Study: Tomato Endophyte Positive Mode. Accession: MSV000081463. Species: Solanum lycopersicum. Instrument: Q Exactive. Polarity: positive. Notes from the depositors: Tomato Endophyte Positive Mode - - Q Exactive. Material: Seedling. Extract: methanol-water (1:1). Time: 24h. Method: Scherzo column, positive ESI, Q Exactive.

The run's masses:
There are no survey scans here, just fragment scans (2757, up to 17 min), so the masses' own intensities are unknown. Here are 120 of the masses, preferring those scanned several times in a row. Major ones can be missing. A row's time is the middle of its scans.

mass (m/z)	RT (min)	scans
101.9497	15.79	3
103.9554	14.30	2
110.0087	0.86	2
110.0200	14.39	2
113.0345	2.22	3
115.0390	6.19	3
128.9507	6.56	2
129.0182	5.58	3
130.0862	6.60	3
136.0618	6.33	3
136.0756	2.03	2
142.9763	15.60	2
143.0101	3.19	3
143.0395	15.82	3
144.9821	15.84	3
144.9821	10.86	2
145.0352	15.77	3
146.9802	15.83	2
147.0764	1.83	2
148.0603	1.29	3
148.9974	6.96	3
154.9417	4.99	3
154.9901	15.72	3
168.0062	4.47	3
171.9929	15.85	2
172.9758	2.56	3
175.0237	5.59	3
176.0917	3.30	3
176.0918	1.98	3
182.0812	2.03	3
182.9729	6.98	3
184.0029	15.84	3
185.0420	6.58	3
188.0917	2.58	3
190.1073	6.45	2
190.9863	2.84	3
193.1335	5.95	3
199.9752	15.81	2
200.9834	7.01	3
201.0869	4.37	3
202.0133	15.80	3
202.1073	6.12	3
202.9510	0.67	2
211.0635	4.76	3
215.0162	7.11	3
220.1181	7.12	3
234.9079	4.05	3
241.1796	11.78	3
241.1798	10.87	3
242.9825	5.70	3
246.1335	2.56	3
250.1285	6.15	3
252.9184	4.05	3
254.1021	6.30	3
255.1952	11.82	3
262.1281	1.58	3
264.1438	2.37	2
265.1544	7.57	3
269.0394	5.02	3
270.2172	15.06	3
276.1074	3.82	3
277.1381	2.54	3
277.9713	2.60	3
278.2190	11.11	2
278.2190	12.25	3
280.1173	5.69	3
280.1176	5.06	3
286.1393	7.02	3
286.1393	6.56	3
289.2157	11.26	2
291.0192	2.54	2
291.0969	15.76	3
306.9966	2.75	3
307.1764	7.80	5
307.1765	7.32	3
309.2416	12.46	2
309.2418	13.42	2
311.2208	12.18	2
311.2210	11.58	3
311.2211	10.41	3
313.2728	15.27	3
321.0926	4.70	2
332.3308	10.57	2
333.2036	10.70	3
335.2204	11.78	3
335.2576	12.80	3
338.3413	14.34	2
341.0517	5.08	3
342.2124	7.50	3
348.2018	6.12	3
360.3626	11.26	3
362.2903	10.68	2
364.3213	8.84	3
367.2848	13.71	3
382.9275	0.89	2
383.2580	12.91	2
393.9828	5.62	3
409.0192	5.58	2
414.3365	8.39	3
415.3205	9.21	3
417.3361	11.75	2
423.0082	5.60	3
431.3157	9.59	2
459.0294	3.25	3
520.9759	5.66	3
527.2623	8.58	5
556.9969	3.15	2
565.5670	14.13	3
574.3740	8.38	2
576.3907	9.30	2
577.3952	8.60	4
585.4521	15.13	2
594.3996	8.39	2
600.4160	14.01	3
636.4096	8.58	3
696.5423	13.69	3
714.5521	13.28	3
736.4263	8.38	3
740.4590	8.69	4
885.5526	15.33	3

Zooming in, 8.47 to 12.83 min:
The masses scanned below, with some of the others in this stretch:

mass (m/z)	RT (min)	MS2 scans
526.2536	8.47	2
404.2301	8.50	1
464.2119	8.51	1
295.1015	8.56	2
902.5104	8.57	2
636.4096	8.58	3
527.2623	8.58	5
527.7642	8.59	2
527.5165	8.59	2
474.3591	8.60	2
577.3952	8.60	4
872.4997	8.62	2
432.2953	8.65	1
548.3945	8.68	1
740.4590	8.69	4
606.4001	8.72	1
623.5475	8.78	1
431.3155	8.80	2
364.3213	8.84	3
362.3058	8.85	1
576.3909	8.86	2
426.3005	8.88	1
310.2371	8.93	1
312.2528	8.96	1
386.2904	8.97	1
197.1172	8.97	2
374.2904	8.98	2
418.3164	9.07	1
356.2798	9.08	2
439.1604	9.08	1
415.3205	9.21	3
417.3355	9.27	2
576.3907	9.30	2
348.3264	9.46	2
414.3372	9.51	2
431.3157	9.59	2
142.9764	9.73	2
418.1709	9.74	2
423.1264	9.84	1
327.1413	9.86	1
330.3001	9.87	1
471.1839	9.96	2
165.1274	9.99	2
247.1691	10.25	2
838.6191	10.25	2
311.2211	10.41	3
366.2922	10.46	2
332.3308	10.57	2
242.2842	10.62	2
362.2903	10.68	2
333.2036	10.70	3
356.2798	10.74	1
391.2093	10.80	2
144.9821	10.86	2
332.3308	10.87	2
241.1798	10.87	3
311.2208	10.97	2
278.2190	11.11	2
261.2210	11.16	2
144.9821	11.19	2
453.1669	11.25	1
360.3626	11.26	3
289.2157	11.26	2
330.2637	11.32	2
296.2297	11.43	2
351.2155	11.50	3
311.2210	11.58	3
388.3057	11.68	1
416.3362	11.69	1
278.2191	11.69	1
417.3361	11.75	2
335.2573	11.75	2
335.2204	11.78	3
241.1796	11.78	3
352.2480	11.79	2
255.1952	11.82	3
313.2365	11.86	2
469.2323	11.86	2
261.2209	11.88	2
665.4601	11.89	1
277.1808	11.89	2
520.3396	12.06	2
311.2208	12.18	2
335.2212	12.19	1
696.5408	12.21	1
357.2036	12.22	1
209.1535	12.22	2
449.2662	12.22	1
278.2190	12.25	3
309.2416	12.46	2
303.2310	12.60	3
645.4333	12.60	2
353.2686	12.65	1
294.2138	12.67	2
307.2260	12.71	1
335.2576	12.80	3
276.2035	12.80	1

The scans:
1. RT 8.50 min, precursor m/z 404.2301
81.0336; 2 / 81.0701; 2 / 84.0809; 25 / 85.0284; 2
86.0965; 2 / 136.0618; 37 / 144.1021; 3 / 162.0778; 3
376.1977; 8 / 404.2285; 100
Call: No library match. Candidate ion formulas, none certain: C20H30N5O4+, score 0.16. Small ions: 144.1021 C7H14NO2+, 136.0618 C5H6N5+, 84.0809 C5H10N+, 81.0701 C6H9+, 81.0336 C5H5O+. Often a marker: 136.0618 (protonated adenine), 84.0809 (lysine or pipecolate immonium); isomers are possible.

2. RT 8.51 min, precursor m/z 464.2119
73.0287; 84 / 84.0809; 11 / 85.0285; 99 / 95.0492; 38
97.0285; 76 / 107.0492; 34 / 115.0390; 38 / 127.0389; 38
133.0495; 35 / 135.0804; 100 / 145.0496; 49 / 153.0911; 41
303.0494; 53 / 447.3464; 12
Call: Ion formula C20H34NO11+; adduct and structure open.

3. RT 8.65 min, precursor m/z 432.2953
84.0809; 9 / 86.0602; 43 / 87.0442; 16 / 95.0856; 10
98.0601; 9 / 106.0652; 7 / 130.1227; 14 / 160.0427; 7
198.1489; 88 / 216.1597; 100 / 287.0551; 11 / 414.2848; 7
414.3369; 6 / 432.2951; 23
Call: Best ion formula, uncertain: C22H42NO7+.

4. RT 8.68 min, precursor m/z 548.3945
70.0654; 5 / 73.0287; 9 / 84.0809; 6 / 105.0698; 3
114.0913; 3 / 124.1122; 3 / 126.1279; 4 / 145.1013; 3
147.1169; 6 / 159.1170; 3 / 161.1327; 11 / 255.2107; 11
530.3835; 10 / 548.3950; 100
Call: Ion formula C32H54NO6+; adduct and structure open. Likely class: Steroids and steroid derivatives.

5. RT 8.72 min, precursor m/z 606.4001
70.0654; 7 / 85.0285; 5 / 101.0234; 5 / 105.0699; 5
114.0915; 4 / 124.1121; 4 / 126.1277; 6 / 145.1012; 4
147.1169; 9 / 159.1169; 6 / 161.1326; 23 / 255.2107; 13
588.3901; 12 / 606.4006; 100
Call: Likely formula C34H55NO8 ([M+H]+, ion C34H56NO8+).

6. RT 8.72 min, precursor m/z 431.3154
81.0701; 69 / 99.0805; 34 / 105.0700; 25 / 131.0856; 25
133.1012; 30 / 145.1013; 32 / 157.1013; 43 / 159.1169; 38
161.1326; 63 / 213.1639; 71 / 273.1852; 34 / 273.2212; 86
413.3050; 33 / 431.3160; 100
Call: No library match. No formula scored well. Losses from the precursor: H2O to 413.3050. Small ions: 161.1326 C12H17+, 159.1169 C12H15+, 157.1013 C12H13+, 99.0805 C6H11O+, 81.0701 C6H9+.

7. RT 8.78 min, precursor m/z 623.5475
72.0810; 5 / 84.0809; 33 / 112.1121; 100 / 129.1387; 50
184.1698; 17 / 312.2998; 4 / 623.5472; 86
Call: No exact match. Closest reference: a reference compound, CC(CCC(=O)NCCCNCCCCNCCCN)C1CCC2C3C(O)CC4CC(O)CCC4(C)C3CC(O)C12C ([M+H]+ 593.5000), shifted by +30.0470 (+C2H6). That gives C36H70N4O4 ([M+H]+). The scaffold is a hypothesis.

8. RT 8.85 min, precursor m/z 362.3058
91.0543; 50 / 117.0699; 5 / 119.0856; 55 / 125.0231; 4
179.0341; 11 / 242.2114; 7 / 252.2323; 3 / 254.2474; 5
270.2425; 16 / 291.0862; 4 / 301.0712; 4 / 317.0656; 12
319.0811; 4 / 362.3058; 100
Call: Ion formula C23H40NO2+; adduct and structure open.

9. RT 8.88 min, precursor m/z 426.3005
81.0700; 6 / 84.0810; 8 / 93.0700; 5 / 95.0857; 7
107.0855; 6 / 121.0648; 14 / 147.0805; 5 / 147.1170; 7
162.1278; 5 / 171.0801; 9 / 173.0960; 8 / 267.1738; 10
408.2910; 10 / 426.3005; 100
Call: Ion formula C27H40NO3+; adduct and structure open.

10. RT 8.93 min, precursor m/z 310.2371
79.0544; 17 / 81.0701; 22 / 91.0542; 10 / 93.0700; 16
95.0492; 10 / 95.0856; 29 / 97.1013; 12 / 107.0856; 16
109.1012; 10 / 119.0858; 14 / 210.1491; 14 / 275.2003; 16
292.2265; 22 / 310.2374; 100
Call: Ion formula C18H32NO3+; adduct and structure open.

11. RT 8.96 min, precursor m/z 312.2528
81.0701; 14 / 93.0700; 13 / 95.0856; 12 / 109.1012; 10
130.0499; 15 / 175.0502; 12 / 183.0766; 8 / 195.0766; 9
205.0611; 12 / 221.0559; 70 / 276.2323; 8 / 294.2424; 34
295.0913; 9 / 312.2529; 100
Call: Ion formula C18H34NO3+; adduct and structure open.

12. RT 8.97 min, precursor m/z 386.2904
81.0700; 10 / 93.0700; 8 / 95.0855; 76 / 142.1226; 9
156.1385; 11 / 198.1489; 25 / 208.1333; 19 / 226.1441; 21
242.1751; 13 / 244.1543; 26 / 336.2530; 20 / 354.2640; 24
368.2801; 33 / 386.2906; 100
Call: Best ion formula, uncertain: C21H40NO5+.

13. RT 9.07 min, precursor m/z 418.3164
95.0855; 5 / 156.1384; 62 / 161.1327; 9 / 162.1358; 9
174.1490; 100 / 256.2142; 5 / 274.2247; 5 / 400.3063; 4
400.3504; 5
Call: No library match. Candidate ion formulas, none certain: C22H44NO6+, score 0.87. Top candidate: [M+H]+ of C22H43NO6. Small ions: 174.1490 C9H20NO2+, 161.1327 C12H17+, 156.1384 C9H18NO+, 95.0855 C7H11+.

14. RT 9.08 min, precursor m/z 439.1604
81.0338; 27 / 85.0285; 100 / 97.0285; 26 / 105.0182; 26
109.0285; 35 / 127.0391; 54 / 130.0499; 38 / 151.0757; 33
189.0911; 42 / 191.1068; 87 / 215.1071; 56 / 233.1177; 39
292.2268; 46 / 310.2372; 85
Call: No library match. No formula scored well. Small ions: 151.0757 C9H11O2+, 130.0499 C5H8NO3+, 127.0391 C6H7O3+, 109.0285 C6H5O2+, 85.0285 C4H5O2+.

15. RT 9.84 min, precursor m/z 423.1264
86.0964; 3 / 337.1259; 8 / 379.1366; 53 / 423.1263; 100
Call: Likely formula C18H24O10 ([M+Na]+, ion C18H24NaO10+).

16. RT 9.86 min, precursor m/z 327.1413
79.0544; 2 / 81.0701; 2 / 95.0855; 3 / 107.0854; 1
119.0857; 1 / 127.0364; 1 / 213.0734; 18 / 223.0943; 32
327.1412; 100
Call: Likely formula C14H24O7 ([M+Na]+, ion C14H24NaO7+).
Structure candidates for C14H24O7 [M+Na]+, most likely first:
- 0.44 CCOC(=O)CC(C)OC(=O)CC(C)OC(=O)CC(C)O
- 0.56 not listed

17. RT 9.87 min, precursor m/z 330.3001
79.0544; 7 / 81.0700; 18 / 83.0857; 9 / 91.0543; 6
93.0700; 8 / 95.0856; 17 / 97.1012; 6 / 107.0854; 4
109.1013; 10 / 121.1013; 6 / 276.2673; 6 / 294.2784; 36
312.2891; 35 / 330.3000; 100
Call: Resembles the [M+H]+ spectrum of SPB 17:1;O2 (m/z 286.2741); the precursor differs by +C2H4O. Ion C19H40NO3+, neutral C19H39NO3. The link is tentative.

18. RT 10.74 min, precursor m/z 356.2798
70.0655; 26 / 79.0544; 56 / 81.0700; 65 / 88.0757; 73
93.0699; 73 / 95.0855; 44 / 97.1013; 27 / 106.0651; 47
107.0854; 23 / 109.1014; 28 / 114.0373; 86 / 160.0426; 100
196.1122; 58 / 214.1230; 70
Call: Ion formula C20H38NO4+; adduct and structure open.

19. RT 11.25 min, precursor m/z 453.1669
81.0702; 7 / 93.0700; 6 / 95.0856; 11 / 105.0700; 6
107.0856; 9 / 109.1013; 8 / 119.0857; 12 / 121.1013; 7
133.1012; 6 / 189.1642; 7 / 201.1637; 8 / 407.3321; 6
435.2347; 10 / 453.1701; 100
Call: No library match. No formula scored well. Small ions: 119.0857 C9H11+, 109.1013 C8H13+, 107.0856 C8H11+, 95.0856 C7H11+, 81.0702 C6H9+.

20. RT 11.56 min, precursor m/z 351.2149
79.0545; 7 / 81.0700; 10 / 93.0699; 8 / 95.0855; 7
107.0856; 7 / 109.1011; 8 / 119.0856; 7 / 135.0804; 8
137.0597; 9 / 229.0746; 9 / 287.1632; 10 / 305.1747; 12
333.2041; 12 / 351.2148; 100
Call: Ion formula C20H31O5+; adduct and structure open.

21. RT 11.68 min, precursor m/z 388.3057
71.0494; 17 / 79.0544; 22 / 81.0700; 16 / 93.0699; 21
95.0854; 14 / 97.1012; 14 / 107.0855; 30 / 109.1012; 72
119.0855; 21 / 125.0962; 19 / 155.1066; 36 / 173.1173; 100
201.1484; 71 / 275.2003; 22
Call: Likely formula C21H38O5 ([M+NH4]+, ion C21H42NO5+).

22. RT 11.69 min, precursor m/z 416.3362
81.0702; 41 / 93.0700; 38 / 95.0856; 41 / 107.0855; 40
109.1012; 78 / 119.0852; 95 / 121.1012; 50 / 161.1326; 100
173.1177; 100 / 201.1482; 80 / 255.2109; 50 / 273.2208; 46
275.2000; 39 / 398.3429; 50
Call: Best ion formula, uncertain: C23H46NO5+. This spectrum alone may not be enough to confirm it.

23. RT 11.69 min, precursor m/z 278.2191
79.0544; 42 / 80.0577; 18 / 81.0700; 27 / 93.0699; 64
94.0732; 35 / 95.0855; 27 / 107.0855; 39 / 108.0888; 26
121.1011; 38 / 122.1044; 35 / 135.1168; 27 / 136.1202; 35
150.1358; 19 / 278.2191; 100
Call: Ion formula C18H29O2+; adduct and structure open. What was isolated is the M+1 isotope of that ion.

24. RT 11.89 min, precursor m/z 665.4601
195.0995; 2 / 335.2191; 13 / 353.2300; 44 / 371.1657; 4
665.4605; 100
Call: Likely formula C36H66O9 ([M+Na]+, ion C36H66NaO9+).

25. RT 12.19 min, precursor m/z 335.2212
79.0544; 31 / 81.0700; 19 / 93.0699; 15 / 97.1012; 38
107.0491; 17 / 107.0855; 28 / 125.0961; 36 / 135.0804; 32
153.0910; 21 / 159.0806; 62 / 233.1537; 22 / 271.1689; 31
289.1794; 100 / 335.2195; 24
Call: Tentatively the lipid FA 18:5;O2 ethyl ester (C20H30O4, [M+H]+).

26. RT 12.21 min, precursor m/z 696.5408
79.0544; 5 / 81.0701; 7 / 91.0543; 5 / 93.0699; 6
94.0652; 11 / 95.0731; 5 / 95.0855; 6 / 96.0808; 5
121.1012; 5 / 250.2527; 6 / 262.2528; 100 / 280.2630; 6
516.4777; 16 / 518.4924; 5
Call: Tentatively the lipid HexCer 34:3;O2 (C40H73NO8, [M+H]+).

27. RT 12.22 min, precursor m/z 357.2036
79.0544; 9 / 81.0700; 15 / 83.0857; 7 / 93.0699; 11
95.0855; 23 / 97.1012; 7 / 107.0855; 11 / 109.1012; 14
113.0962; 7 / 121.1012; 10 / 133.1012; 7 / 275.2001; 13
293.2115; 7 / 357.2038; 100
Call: Comes out with scan 25, and the two masses fit one molecule, C20H30O4, as [M+H]+ there and [M+Na]+ here. So this ion is probably C20H30NaO4+.

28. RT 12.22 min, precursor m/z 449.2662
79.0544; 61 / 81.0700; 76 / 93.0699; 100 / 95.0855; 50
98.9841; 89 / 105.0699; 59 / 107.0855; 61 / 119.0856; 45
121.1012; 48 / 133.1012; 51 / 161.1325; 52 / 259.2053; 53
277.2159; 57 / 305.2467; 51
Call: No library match. Candidate ion formulas, none certain: C22H42O7P+, score 0.35. Small ions: 107.0855 C8H11+, 105.0699 C8H9+, 93.0699 C7H9+, 81.0700 C6H9+, 79.0544 C6H7+.

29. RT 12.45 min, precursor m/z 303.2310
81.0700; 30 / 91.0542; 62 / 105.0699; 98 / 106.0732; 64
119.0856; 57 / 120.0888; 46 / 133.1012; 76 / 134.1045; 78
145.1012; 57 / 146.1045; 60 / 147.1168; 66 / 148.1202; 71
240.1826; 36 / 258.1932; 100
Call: Ion formula C20H31O2+; adduct and structure open. Some main peaks are unassigned, so the spectrum may be mixed.

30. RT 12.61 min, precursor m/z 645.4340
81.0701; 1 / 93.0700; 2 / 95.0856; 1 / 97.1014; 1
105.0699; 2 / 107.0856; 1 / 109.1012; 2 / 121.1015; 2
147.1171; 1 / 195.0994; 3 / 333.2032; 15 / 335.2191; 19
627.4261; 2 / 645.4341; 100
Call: Likely formula C36H62O8 ([M+Na]+, ion C36H62NaO8+).

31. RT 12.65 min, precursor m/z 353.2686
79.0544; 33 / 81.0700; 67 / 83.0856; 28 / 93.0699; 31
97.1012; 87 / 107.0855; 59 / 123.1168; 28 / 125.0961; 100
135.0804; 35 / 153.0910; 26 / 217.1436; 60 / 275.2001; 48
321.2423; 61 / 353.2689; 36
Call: Likely formula C21H36O4 ([M+H]+, ion C21H37O4+).

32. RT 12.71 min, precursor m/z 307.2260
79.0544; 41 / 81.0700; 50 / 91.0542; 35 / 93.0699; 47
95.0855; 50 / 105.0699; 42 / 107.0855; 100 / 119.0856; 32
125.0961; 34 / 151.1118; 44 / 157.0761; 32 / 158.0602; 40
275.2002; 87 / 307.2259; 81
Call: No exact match. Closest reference: FA 18:2;O3 ([M+H-2H2O]+ 293.2111), shifted by +14.0157 (+CH2). That gives C19H31O3+. Likely change: one more CH2 (methylated form or homolog). The scaffold is a hypothesis.

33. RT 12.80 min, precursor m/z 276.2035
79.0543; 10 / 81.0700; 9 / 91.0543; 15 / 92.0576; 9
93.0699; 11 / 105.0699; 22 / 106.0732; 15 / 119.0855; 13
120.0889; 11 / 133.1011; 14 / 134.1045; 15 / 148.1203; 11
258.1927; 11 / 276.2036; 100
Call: Ion formula C18H27O2+; adduct and structure open. What was isolated is the M+1 isotope of that ion.

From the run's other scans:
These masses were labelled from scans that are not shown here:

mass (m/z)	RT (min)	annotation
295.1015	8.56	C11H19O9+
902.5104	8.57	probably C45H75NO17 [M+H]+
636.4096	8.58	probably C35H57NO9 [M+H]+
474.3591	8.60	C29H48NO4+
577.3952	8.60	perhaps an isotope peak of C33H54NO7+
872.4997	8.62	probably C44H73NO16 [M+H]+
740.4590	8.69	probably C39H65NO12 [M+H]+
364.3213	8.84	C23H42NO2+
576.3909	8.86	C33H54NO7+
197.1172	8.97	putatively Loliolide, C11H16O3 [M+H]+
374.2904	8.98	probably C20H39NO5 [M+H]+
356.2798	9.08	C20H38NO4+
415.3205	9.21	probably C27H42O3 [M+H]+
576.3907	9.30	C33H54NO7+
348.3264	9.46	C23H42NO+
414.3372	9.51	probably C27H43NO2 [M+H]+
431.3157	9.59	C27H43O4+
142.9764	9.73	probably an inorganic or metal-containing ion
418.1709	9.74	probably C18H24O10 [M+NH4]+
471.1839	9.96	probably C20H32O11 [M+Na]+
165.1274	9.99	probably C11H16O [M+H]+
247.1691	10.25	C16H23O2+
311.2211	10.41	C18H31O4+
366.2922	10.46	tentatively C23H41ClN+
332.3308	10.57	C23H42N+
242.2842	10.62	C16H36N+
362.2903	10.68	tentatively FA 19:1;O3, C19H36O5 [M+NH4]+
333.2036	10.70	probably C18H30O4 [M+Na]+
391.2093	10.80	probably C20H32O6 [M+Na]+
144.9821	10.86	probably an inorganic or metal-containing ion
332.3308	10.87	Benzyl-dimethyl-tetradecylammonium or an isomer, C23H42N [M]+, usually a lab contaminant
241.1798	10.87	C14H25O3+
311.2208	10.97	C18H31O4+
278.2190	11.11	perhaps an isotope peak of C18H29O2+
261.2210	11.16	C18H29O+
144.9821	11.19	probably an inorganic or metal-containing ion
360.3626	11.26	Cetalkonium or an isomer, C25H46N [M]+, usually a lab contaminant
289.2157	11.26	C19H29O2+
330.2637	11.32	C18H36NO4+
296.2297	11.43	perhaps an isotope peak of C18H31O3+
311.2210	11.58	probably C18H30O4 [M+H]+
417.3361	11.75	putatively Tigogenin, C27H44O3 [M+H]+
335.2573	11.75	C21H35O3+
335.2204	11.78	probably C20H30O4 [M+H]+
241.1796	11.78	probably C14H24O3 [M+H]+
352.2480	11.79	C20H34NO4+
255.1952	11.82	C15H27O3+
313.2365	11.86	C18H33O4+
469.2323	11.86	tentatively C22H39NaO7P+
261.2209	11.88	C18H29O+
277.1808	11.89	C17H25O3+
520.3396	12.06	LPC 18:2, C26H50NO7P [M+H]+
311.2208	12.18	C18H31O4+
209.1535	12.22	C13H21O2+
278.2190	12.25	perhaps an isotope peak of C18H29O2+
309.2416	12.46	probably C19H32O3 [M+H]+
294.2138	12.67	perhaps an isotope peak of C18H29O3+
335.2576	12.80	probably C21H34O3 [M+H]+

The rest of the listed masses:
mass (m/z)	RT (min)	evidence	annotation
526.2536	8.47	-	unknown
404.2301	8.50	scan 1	unknown
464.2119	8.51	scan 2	C20H34NO11+
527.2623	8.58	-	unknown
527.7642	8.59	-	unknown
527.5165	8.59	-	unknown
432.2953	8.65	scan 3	tentatively C22H42NO7+
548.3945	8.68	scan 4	C32H54NO6+
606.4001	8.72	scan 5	probably C34H55NO8 [M+H]+
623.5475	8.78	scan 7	probably C36H70N4O4 [M+H]+
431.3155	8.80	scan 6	unknown
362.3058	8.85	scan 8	C23H40NO2+
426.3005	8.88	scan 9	C27H40NO3+
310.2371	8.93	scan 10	C18H32NO3+
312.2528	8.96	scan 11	C18H34NO3+
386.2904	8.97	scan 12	tentatively C21H40NO5+
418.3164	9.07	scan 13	unknown
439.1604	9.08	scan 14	unknown
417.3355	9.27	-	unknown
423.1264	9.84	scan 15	probably C18H24O10 [M+Na]+
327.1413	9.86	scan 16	probably C14H24O7 [M+Na]+
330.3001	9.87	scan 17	probably C19H39NO3 [M+H]+
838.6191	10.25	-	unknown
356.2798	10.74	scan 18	C20H38NO4+
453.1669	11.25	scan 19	unknown
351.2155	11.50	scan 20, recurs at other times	C20H31O5+ (perhaps background, or a peak's tail)
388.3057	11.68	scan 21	probably C21H38O5 [M+NH4]+
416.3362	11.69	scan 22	tentatively C23H46NO5+
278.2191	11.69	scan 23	perhaps an isotope peak of C18H29O2+
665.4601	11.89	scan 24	probably C36H66O9 [M+Na]+
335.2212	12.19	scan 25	tentatively FA 18:5;O2 ethyl ester, C20H30O4 [M+H]+
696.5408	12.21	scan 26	tentatively HexCer 34:3;O2, C40H73NO8 [M+H]+
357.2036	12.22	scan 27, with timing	probably [M+Na]+ of the molecule that gives 335.2212 (tentatively FA 18:5;O2 ethyl ester)
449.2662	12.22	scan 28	unknown
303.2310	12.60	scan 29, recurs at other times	probably C20H31O2+ (the spectrum may be mixed) (perhaps background, or a peak's tail)
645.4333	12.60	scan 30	probably C36H62O8 [M+Na]+
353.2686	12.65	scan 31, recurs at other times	probably C21H36O4 [M+H]+ (perhaps background, or a peak's tail)
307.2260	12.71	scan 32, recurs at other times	C19H31O3+ (perhaps background, or a peak's tail)
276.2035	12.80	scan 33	perhaps an isotope peak of C18H27O2+

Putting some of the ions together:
- At 12.19 min, 2 masses probably come from one molecule, tentatively FA 18:5;O2 ethyl ester (C20H30O4): 335.2212 [M+H]+ and 357.2036 [M+Na]+.